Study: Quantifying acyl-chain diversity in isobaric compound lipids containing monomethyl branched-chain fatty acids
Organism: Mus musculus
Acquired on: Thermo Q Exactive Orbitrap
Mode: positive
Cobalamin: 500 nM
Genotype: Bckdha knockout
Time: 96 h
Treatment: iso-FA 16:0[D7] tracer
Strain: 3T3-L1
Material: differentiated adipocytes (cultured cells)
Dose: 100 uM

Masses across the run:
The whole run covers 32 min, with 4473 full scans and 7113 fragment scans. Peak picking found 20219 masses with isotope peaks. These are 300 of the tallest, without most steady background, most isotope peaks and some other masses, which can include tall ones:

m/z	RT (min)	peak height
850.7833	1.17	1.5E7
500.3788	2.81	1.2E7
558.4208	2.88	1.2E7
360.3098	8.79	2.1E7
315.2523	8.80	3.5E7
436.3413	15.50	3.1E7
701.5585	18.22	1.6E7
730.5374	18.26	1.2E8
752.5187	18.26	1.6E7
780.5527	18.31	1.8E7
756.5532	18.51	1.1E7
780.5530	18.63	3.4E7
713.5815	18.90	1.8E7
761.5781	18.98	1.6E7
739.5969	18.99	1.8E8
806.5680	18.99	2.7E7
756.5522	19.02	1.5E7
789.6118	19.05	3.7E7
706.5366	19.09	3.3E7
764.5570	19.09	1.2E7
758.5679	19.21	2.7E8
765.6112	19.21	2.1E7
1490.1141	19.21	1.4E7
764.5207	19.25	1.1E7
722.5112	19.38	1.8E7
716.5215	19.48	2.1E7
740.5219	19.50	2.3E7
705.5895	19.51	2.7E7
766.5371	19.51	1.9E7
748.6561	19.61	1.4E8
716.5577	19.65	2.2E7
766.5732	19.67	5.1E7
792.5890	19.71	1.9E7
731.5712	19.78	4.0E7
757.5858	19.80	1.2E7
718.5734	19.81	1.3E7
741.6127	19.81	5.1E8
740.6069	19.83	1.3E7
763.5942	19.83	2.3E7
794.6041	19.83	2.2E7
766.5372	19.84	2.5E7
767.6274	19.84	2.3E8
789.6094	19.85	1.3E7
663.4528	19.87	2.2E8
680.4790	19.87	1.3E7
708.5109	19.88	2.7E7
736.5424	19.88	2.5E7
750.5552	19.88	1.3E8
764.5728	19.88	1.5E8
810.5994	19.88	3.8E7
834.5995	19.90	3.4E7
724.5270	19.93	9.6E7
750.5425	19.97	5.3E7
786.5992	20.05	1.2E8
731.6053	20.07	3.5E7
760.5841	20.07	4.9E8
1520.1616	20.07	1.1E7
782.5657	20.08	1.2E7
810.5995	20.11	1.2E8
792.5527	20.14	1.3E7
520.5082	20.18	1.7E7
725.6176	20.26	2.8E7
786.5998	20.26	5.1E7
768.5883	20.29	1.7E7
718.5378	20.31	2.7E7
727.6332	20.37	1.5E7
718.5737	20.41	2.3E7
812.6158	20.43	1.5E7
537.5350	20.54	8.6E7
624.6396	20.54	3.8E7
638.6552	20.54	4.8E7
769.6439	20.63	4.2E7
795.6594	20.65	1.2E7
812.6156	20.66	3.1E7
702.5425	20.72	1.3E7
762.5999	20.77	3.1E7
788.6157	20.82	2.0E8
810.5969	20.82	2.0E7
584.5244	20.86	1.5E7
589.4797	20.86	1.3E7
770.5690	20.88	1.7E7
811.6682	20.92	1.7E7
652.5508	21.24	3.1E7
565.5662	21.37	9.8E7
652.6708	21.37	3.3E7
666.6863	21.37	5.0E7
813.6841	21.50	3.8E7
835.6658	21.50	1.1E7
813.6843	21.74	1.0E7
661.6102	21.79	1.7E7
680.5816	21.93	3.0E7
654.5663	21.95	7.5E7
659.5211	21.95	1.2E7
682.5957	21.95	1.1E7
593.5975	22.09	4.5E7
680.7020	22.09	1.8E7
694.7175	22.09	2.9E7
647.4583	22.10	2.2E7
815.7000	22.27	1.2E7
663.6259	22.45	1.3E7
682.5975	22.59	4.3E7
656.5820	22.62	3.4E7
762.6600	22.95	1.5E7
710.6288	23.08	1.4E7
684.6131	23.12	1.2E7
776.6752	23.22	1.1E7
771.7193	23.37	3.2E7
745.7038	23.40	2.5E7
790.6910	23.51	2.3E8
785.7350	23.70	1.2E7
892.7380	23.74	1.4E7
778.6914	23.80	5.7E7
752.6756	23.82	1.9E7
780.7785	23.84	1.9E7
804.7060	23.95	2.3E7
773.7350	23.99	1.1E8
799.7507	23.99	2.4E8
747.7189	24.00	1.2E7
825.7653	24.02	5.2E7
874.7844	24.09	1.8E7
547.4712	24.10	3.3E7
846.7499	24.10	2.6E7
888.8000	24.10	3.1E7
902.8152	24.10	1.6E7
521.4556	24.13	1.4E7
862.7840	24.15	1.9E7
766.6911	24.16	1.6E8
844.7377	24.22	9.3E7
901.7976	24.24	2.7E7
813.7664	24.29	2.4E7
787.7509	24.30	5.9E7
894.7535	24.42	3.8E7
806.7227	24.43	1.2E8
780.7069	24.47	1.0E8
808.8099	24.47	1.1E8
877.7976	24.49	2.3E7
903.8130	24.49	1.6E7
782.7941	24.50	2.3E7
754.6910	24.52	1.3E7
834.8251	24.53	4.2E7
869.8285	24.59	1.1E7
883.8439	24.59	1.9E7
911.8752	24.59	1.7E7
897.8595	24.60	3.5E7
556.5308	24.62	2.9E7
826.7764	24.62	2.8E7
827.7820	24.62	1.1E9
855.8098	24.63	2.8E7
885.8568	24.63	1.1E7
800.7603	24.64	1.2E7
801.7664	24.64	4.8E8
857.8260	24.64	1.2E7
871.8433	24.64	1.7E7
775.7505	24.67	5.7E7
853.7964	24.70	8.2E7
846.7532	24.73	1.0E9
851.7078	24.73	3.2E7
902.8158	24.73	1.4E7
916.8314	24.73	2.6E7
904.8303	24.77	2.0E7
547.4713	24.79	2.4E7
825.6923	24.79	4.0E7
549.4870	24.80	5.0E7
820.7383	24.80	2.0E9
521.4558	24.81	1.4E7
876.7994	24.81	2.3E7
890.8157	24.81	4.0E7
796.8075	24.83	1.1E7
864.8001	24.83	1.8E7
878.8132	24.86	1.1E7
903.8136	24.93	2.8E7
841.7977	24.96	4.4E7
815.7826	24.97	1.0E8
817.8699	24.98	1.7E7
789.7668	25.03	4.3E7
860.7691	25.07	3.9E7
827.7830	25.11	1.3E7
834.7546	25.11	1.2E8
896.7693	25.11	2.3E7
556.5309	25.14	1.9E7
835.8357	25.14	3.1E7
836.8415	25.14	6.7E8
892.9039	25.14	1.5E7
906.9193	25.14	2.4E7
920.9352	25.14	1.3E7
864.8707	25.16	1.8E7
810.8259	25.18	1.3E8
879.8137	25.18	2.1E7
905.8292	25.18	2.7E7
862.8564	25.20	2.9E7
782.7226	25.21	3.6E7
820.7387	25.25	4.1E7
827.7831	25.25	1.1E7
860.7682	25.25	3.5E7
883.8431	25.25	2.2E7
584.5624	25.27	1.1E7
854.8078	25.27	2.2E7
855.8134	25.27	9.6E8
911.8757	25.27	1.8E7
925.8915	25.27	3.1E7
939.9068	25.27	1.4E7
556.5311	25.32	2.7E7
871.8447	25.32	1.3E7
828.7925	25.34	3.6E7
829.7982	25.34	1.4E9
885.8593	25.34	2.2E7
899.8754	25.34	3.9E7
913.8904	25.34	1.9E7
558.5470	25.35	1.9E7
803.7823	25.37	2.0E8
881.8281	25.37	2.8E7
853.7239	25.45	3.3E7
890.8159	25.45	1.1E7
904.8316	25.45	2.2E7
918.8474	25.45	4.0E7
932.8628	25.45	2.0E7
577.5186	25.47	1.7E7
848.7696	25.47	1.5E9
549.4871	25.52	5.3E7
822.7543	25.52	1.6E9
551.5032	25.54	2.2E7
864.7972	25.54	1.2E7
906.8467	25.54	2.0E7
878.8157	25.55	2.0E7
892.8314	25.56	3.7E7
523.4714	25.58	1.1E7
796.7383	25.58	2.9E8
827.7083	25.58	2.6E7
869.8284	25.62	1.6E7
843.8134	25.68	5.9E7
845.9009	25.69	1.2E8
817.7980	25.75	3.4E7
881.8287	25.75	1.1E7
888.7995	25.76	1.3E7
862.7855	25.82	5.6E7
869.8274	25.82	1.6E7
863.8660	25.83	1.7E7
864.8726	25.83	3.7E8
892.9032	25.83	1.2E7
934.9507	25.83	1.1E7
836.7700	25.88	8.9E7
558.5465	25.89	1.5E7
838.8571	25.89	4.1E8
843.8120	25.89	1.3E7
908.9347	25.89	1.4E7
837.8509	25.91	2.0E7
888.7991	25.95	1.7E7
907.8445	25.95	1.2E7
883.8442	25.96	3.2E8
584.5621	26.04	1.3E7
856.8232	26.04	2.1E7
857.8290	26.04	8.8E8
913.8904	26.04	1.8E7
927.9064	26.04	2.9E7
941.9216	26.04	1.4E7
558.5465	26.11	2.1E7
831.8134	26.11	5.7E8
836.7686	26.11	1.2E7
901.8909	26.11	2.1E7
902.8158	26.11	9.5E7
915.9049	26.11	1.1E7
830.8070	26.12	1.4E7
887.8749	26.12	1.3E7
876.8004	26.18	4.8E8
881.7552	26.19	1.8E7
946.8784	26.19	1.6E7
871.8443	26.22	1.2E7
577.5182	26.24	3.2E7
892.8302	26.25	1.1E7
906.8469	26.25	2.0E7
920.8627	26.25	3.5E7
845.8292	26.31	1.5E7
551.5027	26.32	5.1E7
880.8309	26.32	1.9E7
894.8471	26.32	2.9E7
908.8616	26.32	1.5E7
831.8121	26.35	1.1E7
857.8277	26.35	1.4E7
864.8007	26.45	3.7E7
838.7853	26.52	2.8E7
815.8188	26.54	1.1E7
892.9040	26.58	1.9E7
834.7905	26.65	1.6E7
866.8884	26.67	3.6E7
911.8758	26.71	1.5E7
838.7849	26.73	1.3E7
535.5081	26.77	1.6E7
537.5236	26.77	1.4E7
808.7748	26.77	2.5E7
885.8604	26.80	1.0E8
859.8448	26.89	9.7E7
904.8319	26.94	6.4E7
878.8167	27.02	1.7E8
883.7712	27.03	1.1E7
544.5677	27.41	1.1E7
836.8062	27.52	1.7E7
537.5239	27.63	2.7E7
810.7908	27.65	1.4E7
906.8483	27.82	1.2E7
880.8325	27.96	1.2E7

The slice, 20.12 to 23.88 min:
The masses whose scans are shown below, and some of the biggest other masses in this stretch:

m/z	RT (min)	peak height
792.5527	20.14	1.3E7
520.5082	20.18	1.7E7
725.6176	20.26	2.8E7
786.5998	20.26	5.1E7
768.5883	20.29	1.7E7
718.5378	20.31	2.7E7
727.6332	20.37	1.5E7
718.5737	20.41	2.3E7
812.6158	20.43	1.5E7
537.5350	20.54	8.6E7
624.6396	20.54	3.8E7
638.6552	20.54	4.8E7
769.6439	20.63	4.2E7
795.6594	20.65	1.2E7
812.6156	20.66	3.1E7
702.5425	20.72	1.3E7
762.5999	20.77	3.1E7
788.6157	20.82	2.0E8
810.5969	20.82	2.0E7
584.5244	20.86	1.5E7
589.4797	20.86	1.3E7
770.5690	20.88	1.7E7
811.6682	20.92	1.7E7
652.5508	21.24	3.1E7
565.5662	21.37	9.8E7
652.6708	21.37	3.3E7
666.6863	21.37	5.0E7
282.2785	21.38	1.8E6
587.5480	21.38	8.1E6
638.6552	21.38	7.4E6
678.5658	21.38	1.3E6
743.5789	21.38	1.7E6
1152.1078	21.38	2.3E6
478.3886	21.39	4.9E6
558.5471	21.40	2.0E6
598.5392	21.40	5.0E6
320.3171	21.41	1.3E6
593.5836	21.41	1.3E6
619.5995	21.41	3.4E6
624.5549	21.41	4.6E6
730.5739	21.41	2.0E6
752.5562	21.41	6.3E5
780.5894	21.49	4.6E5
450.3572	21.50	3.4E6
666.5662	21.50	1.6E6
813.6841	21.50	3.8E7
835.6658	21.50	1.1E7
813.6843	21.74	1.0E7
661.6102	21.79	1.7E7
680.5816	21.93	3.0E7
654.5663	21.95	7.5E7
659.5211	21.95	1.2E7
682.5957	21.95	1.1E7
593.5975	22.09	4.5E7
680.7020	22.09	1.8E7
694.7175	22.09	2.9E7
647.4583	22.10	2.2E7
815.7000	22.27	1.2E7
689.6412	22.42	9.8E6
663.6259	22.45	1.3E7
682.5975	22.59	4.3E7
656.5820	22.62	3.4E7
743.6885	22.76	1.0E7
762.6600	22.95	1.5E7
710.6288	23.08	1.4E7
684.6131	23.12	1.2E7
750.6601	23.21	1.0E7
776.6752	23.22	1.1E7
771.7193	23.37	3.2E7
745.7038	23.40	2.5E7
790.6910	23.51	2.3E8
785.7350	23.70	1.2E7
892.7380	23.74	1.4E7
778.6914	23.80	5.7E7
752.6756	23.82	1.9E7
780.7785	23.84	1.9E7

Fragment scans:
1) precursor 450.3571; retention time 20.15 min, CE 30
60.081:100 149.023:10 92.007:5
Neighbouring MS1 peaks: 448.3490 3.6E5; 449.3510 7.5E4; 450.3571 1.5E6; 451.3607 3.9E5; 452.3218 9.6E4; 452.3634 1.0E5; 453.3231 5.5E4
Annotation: The ion is C27H48NO4+. A better scan would help confirm this.
Peaks:
  m/z 149.023 C8H5O3+
  m/z 60.081 C3H10N+

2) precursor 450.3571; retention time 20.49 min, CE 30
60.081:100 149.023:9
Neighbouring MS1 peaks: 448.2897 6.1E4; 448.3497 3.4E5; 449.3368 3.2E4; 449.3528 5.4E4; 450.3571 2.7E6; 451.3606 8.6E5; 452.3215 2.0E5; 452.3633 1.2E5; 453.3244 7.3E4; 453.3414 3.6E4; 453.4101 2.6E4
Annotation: The ion is C27H48NO4+. A better scan would help confirm this.
Peaks:
  m/z 149.023 C8H5O3+
  m/z 60.081 C3H10N+

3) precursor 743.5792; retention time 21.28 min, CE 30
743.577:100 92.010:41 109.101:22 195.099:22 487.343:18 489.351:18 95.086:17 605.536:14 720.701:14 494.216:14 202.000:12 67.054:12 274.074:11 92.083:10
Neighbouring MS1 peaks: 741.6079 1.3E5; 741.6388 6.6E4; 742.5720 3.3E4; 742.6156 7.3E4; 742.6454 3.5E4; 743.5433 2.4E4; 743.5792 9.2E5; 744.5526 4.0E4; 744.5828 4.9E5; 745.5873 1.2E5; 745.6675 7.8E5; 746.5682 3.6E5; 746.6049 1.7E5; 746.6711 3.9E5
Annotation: Tentative composition C44H80NaO7+.
Peaks:
  m/z 743.577 precursor
  m/z 195.099 C9H16NaO3+
  m/z 109.101 C8H13+
  m/z 95.086 C7H11+
  m/z 67.054 C5H7+

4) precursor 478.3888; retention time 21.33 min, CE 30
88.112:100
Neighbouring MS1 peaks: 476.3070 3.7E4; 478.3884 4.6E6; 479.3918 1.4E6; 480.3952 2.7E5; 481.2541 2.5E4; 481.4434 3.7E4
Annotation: Tentative composition C29H52NO4+.
Peaks:
  m/z 88.112 C5H14N+

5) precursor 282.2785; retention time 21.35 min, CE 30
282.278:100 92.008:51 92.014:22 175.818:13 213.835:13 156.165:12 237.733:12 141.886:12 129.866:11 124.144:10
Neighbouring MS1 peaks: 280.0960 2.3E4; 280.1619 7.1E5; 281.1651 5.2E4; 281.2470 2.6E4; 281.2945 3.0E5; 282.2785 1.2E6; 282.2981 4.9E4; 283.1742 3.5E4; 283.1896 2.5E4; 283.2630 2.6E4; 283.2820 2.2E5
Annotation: Tentative composition C18H36NO+. Possibly formed in the source.

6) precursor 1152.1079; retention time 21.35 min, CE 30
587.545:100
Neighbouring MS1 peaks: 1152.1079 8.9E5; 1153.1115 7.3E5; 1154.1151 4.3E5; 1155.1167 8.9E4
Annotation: The ion is C72H144N4NaO4+. This ion alone may not settle the call. Some main peaks are unassigned, so the spectrum may be mixed.

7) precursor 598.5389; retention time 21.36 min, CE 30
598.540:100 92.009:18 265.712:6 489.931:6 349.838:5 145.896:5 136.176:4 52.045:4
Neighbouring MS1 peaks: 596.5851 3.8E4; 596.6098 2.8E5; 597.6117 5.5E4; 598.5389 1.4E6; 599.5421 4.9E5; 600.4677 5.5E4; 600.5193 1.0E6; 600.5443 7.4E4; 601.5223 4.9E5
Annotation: The ion is C36H72NO5+. A better scan would help confirm this.

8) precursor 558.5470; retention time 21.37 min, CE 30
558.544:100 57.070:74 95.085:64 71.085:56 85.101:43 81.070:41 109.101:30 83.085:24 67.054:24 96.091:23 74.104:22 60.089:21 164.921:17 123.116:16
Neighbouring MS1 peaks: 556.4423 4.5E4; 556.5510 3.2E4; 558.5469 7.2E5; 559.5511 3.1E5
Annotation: Candidate ion formulas, none certain: C34H72NO4+, score 0.30. Small ions: 123.116 C9H15+, 109.101 C8H13+, 95.085 C7H11+, 85.101 C6H13+, 83.085 C6H11+, 81.070 C6H9+, 71.085 C5H11+, 67.054 C5H7+, 57.070 C4H9+.

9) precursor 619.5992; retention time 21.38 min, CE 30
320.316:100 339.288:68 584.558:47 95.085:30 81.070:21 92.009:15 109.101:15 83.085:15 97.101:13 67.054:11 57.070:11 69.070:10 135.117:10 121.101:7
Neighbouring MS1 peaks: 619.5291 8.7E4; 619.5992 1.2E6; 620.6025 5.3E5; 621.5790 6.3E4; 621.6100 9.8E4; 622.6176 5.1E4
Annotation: Small ions: 135.117 C10H15+, 121.101 C9H13+, 109.101 C8H13+, 97.101 C7H13+, 95.085 C7H11+, 83.085 C6H11+, 81.070 C6H9+, 69.070 C5H9+, 67.054 C5H7+, 57.070 C4H9+.

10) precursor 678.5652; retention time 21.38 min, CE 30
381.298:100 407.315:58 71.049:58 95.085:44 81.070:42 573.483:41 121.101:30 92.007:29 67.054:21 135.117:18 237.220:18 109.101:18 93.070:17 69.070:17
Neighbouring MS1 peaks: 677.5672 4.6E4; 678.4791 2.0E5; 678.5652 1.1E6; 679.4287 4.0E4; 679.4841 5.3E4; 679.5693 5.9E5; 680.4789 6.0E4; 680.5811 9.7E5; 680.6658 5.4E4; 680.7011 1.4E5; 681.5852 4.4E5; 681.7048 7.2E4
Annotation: C41H76NO6+; most likely C41H72O6 as [M+NH4]+. No structure assigned. Class: Glycerolipids.
Peaks:
  m/z 407.315 C25H43O4+
  m/z 381.298 C23H41O4+
  m/z 237.220 C16H29O+
  m/z 135.117 C10H15+
  m/z 121.101 C9H13+
  m/z 109.101 C8H13+
  m/z 95.085 C7H11+
  m/z 93.070 C7H9+
  m/z 81.070 C6H9+
  m/z 71.049 C4H7O+
  m/z 69.070 C5H9+
  m/z 67.054 C5H7+

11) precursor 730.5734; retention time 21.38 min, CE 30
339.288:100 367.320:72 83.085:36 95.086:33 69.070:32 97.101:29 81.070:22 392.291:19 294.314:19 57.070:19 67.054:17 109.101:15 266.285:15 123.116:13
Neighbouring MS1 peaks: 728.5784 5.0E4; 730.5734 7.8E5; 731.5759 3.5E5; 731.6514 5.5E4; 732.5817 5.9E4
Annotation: The ion is C41H81NO7P+.
Peaks:
  m/z 392.291 C20H43NO4P+
  m/z 367.320 C23H43O3+
  m/z 339.288 C21H39O3+
  m/z 294.314 C20H40N+
  m/z 123.116 C9H15+
  m/z 109.101 C8H13+
  m/z 97.101 C7H13+
  m/z 95.086 C7H11+
  m/z 83.085 C6H11+
  m/z 81.070 C6H9+
  m/z 69.070 C5H9+
  m/z 67.054 C5H7+
  m/z 57.070 C4H9+

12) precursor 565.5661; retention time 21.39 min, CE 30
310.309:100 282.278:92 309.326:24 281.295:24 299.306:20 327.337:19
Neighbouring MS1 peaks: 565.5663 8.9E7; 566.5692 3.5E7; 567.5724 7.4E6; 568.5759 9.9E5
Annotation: [M+H]+ of C36H72N2O2; a weak lead is N-[2-(hexadecanoylamino)ethyl]octadecanamide, CCCCCCCCCCCCCCCCCC(=O)NCCNC(=O)CCCCCCCCCCCCCCC or something close to it. Class: Fatty Acyls.
Peaks:
  m/z 310.309 C20H40NO+
  m/z 309.326 C20H41N2+
  m/z 299.306 C18H39N2O+
  m/z 282.278 C18H36NO+
  m/z 281.295 C18H37N2+

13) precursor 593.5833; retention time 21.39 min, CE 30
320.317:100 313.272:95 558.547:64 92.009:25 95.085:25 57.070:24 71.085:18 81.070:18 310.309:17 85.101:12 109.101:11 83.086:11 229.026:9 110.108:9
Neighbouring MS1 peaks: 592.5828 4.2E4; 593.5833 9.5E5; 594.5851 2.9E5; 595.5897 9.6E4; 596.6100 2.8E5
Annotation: Small ions: 109.101 C8H13+, 95.085 C7H11+, 85.101 C6H13+, 83.086 C6H11+, 81.070 C6H9+, 71.085 C5H11+, 57.070 C4H9+.

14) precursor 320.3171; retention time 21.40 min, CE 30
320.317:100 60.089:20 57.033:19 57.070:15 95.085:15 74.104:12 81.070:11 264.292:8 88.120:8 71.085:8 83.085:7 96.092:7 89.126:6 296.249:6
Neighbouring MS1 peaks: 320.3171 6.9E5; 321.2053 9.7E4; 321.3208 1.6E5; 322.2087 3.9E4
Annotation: Small ions: 95.085 C7H11+, 83.085 C6H11+, 81.070 C6H9+, 71.085 C5H11+, 57.070 C4H9+, 57.033 C3H5O+.

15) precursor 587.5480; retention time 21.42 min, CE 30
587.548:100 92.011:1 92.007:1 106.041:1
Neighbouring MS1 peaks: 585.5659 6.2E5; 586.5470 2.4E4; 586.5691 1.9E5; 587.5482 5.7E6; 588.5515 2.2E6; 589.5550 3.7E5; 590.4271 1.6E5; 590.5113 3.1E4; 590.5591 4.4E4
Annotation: Comes out with scan 12, and together they fit one molecule, C36H72N2O2, as [M+H]+ there and [M+Na]+ here. So this ion is probably C36H72N2NaO2+.

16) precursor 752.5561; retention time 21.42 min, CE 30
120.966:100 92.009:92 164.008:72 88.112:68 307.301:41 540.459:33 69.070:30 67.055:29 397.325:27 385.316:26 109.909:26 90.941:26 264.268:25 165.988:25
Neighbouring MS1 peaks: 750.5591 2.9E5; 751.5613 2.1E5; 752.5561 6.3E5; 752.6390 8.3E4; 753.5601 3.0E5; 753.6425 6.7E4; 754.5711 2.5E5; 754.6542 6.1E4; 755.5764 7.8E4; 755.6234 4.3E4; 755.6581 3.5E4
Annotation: Tentative composition C41H80NNaO7P+. A better scan would help confirm this.

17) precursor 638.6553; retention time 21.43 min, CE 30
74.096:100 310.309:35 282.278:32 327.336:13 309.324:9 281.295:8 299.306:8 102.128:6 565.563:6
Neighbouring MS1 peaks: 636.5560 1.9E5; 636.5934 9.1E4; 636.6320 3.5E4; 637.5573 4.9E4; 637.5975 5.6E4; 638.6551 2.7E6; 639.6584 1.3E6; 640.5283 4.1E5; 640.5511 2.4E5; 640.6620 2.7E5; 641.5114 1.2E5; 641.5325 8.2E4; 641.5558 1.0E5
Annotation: Candidate ion formulas, none certain: C40H84N3O2+, score 0.66. Under C40H84N3O2+: assigned product ions: 327.336 C20H43N2O+, 310.309 C20H40NO+, 299.306 C18H39N2O+, 282.278 C18H36NO+, 281.295 C18H37N2+, 102.128 C6H16N+, 74.096 C4H12N+.

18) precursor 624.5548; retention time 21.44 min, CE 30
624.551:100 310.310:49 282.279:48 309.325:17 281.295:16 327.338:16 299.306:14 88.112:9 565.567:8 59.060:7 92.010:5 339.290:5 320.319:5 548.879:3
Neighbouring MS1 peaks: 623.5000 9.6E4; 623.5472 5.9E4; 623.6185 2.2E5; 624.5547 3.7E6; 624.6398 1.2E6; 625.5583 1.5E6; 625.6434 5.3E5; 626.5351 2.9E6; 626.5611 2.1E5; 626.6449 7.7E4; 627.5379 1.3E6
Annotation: Small ions: 88.112 C5H14N+, 59.060 C2H7N2+.

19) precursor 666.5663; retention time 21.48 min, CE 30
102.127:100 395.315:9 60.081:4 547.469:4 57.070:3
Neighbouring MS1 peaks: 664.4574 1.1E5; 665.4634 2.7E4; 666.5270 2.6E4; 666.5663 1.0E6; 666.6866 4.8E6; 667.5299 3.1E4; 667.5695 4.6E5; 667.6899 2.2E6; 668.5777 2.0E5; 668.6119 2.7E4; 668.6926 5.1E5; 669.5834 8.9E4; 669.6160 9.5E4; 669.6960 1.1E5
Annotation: The ion is C40H76NO6+. Class: Glycerolipids. A better scan would help confirm this. The spectrum may be mixed.
Peaks:
  m/z 395.315 C24H43O4+

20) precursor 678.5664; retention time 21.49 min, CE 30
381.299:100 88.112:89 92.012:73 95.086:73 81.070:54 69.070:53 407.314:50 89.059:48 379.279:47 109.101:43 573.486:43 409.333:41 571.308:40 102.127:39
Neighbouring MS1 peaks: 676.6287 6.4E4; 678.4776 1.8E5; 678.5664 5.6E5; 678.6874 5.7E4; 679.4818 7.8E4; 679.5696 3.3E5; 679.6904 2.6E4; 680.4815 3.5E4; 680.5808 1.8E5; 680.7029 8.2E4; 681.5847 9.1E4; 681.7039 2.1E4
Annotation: Tentative composition C41H76NO6+.
Peaks:
  m/z 573.486 C37H65O4+
  m/z 407.314 C25H43O4+
  m/z 381.299 C23H41O4+
  m/z 109.101 C8H13+
  m/z 95.086 C7H11+
  m/z 81.070 C6H9+
  m/z 69.070 C5H9+

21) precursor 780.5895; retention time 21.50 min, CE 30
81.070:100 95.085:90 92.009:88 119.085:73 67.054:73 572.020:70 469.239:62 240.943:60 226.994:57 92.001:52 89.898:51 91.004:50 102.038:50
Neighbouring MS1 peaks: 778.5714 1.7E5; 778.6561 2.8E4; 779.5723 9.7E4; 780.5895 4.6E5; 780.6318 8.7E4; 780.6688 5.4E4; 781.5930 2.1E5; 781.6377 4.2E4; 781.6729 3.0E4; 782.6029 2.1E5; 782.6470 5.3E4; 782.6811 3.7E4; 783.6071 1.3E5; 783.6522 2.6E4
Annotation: Tentative composition C45H83NO7P+.

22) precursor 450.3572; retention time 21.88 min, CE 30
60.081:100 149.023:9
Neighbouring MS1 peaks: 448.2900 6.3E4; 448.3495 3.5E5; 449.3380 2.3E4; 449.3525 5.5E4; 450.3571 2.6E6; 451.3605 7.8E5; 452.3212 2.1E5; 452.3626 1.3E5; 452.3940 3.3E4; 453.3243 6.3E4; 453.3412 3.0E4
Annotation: The ion is C27H48NO4+. A better scan would help confirm this.
Peaks:
  m/z 149.023 C8H5O3+
  m/z 60.081 C3H10N+

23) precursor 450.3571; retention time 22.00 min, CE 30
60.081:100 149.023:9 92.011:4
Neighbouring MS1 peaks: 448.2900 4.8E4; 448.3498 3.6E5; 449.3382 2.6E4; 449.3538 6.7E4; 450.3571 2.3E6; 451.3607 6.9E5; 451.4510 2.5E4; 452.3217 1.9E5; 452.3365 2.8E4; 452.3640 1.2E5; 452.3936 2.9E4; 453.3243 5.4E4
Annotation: The ion is C27H48NO4+. A better scan would help confirm this.
Peaks:
  m/z 149.023 C8H5O3+
  m/z 60.081 C3H10N+

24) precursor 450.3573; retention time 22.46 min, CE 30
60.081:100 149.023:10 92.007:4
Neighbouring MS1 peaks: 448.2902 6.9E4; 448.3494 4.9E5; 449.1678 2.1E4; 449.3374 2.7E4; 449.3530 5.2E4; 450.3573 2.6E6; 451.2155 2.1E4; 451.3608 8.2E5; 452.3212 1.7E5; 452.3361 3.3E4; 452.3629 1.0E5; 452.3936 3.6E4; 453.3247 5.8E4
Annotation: The ion is C27H48NO4+. A better scan would help confirm this.
Peaks:
  m/z 149.023 C8H5O3+
  m/z 60.081 C3H10N+

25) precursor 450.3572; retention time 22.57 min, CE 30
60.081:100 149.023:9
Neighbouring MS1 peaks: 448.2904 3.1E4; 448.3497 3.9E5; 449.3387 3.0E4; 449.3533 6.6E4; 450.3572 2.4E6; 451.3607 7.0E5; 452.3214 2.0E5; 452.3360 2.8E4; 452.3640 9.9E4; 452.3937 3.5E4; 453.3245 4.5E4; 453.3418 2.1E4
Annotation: The ion is C27H48NO4+. A better scan would help confirm this.
Peaks:
  m/z 149.023 C8H5O3+
  m/z 60.081 C3H10N+

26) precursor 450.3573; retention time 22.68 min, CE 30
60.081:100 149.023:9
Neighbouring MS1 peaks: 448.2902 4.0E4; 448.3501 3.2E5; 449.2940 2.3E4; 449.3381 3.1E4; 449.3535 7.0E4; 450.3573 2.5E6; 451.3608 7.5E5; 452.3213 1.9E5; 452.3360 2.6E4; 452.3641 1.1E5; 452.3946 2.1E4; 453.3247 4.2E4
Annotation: The ion is C27H48NO4+. A better scan would help confirm this.
Peaks:
  m/z 149.023 C8H5O3+
  m/z 60.081 C3H10N+

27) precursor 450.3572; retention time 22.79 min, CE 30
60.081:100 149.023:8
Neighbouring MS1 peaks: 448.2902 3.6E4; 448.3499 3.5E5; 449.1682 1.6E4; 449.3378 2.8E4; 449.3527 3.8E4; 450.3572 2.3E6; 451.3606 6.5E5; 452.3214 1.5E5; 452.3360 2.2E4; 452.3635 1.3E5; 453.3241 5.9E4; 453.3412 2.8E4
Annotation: The ion is C27H48NO4+. A better scan would help confirm this.
Peaks:
  m/z 149.023 C8H5O3+
  m/z 60.081 C3H10N+

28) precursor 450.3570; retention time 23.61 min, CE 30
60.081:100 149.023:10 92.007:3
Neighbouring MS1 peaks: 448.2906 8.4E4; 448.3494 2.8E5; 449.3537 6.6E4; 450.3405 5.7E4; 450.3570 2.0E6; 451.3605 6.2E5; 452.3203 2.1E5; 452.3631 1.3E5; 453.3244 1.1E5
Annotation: The ion is C27H48NO4+.
Peaks:
  m/z 149.023 C8H5O3+
  m/z 60.081 C3H10N+

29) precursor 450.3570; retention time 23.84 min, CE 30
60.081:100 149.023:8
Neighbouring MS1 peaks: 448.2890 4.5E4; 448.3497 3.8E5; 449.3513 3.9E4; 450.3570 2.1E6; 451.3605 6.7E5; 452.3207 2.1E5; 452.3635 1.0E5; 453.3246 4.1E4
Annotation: Tentative composition C27H48NO4+.
Peaks:
  m/z 149.023 C8H5O3+
  m/z 60.081 C3H10N+

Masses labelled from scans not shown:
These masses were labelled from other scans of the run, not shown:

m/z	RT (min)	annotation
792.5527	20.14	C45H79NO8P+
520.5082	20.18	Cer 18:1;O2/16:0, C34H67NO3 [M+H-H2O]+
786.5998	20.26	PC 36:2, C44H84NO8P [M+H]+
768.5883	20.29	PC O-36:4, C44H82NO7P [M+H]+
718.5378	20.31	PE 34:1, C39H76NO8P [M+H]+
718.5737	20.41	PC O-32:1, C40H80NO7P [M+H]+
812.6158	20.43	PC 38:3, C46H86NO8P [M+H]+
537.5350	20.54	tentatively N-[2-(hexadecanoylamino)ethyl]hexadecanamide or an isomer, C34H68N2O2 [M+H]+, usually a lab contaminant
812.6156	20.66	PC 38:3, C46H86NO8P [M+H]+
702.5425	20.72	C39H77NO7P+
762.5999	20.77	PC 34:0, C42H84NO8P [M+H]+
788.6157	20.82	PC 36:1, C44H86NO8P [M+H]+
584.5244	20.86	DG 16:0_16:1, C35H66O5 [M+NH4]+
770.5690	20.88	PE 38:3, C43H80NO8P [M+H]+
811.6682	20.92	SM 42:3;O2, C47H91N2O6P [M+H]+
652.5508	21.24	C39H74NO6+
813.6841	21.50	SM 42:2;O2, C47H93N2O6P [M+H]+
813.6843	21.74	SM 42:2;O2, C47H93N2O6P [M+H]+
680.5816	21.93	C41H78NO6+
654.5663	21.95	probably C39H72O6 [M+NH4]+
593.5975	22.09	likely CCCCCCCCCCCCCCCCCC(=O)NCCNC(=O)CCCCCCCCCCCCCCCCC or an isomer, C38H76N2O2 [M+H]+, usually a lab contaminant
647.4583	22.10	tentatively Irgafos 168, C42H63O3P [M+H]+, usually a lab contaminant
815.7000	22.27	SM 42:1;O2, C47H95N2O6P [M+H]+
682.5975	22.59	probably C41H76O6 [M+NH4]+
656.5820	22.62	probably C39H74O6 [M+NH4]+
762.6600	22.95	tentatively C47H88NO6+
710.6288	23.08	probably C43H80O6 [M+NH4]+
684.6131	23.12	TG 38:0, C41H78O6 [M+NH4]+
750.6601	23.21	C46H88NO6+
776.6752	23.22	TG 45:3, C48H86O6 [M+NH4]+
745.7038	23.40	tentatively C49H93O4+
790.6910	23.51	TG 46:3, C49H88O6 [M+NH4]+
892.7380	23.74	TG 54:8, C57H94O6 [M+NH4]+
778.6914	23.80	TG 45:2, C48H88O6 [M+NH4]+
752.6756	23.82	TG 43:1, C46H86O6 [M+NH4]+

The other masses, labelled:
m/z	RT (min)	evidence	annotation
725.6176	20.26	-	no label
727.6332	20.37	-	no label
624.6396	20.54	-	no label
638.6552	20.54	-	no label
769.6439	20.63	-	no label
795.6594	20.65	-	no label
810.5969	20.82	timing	probably [M+Na]+ of the molecule that gives 788.6157 (PC 36:1)
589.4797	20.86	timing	probably [M+Na]+ of the molecule that gives 584.5244 (DG 16:0_16:1)
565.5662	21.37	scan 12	tentatively N-[2-(hexadecanoylamino)ethyl]octadecanamide or an isomer, C36H72N2O2 [M+H]+, usually a lab contaminant
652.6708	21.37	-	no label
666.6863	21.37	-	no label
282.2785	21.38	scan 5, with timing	C18H36NO+, probably an in-source fragment of the molecule that gives 565.5662 (tentatively N-[2-(hexadecanoylamino)ethyl]octadecanamide or an isomer), usually a lab contaminant
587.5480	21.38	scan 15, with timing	probably [M+Na]+ of the molecule that gives 565.5662 (tentatively N-[2-(hexadecanoylamino)ethyl]octadecanamide or an isomer), usually a lab contaminant
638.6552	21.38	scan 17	no label
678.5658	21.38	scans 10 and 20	probably C41H72O6 [M+NH4]+
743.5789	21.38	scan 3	tentatively C44H80NaO7+
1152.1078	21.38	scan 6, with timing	probably [2M+Na]+ of the molecule that gives 565.5662 (tentatively N-[2-(hexadecanoylamino)ethyl]octadecanamide or an isomer), usually a lab contaminant
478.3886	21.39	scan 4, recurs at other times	tentatively C29H52NO4+ (perhaps background, or a peak's tail)
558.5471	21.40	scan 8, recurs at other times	no label (perhaps background, or a peak's tail)
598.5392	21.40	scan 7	probably C36H72NO5+
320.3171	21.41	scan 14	no label
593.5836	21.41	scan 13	no label
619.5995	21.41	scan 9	no label
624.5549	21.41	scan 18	no label
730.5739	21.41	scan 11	C41H81NO7P+
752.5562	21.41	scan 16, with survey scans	probably an isotope peak of 750.5593, and not the ion that its scan alone suggests
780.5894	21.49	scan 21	tentatively C45H83NO7P+
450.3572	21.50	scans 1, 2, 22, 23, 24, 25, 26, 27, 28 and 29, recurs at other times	probably C27H48NO4+ (perhaps background, or a peak's tail)
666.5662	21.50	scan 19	probably C40H76NO6+ (the spectrum may be mixed)
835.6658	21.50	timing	probably [M+Na]+ of the molecule that gives 813.6841 (SM 42:2;O2)
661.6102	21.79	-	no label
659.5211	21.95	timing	probably [M+Na]+ of the molecule that gives 654.5663 (C39H72O6)
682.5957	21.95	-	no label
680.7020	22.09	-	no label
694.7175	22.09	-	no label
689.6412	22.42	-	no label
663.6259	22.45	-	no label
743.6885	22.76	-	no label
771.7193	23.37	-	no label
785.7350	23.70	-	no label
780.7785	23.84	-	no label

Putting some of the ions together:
- At 20.82 min, 2 masses probably come from one molecule, PC 36:1 (C44H86NO8P): 788.6157 [M+H]+ and 810.5969 [M+Na]+.
- At 20.86 min, 2 masses probably come from one molecule, DG 16:0_16:1 (C35H66O5): 584.5244 [M+NH4]+ and 589.4797 [M+Na]+.
- At 21.37 min, 4 masses probably come from one molecule, tentatively N-[2-(hexadecanoylamino)ethyl]octadecanamide or an isomer (C36H72N2O2), usually a lab contaminant: 565.5662 [M+H]+, 587.5480 [M+Na]+, 1152.1078 [2M+Na]+ and 282.2785 fragment.
- At 21.50 min, 2 masses probably come from one molecule, SM 42:2;O2 (C47H93N2O6P): 813.6841 [M+H]+ and 835.6658 [M+Na]+.
- At 21.95 min, 2 masses probably come from one molecule, C39H72O6: 654.5663 [M+NH4]+ and 659.5211 [M+Na]+.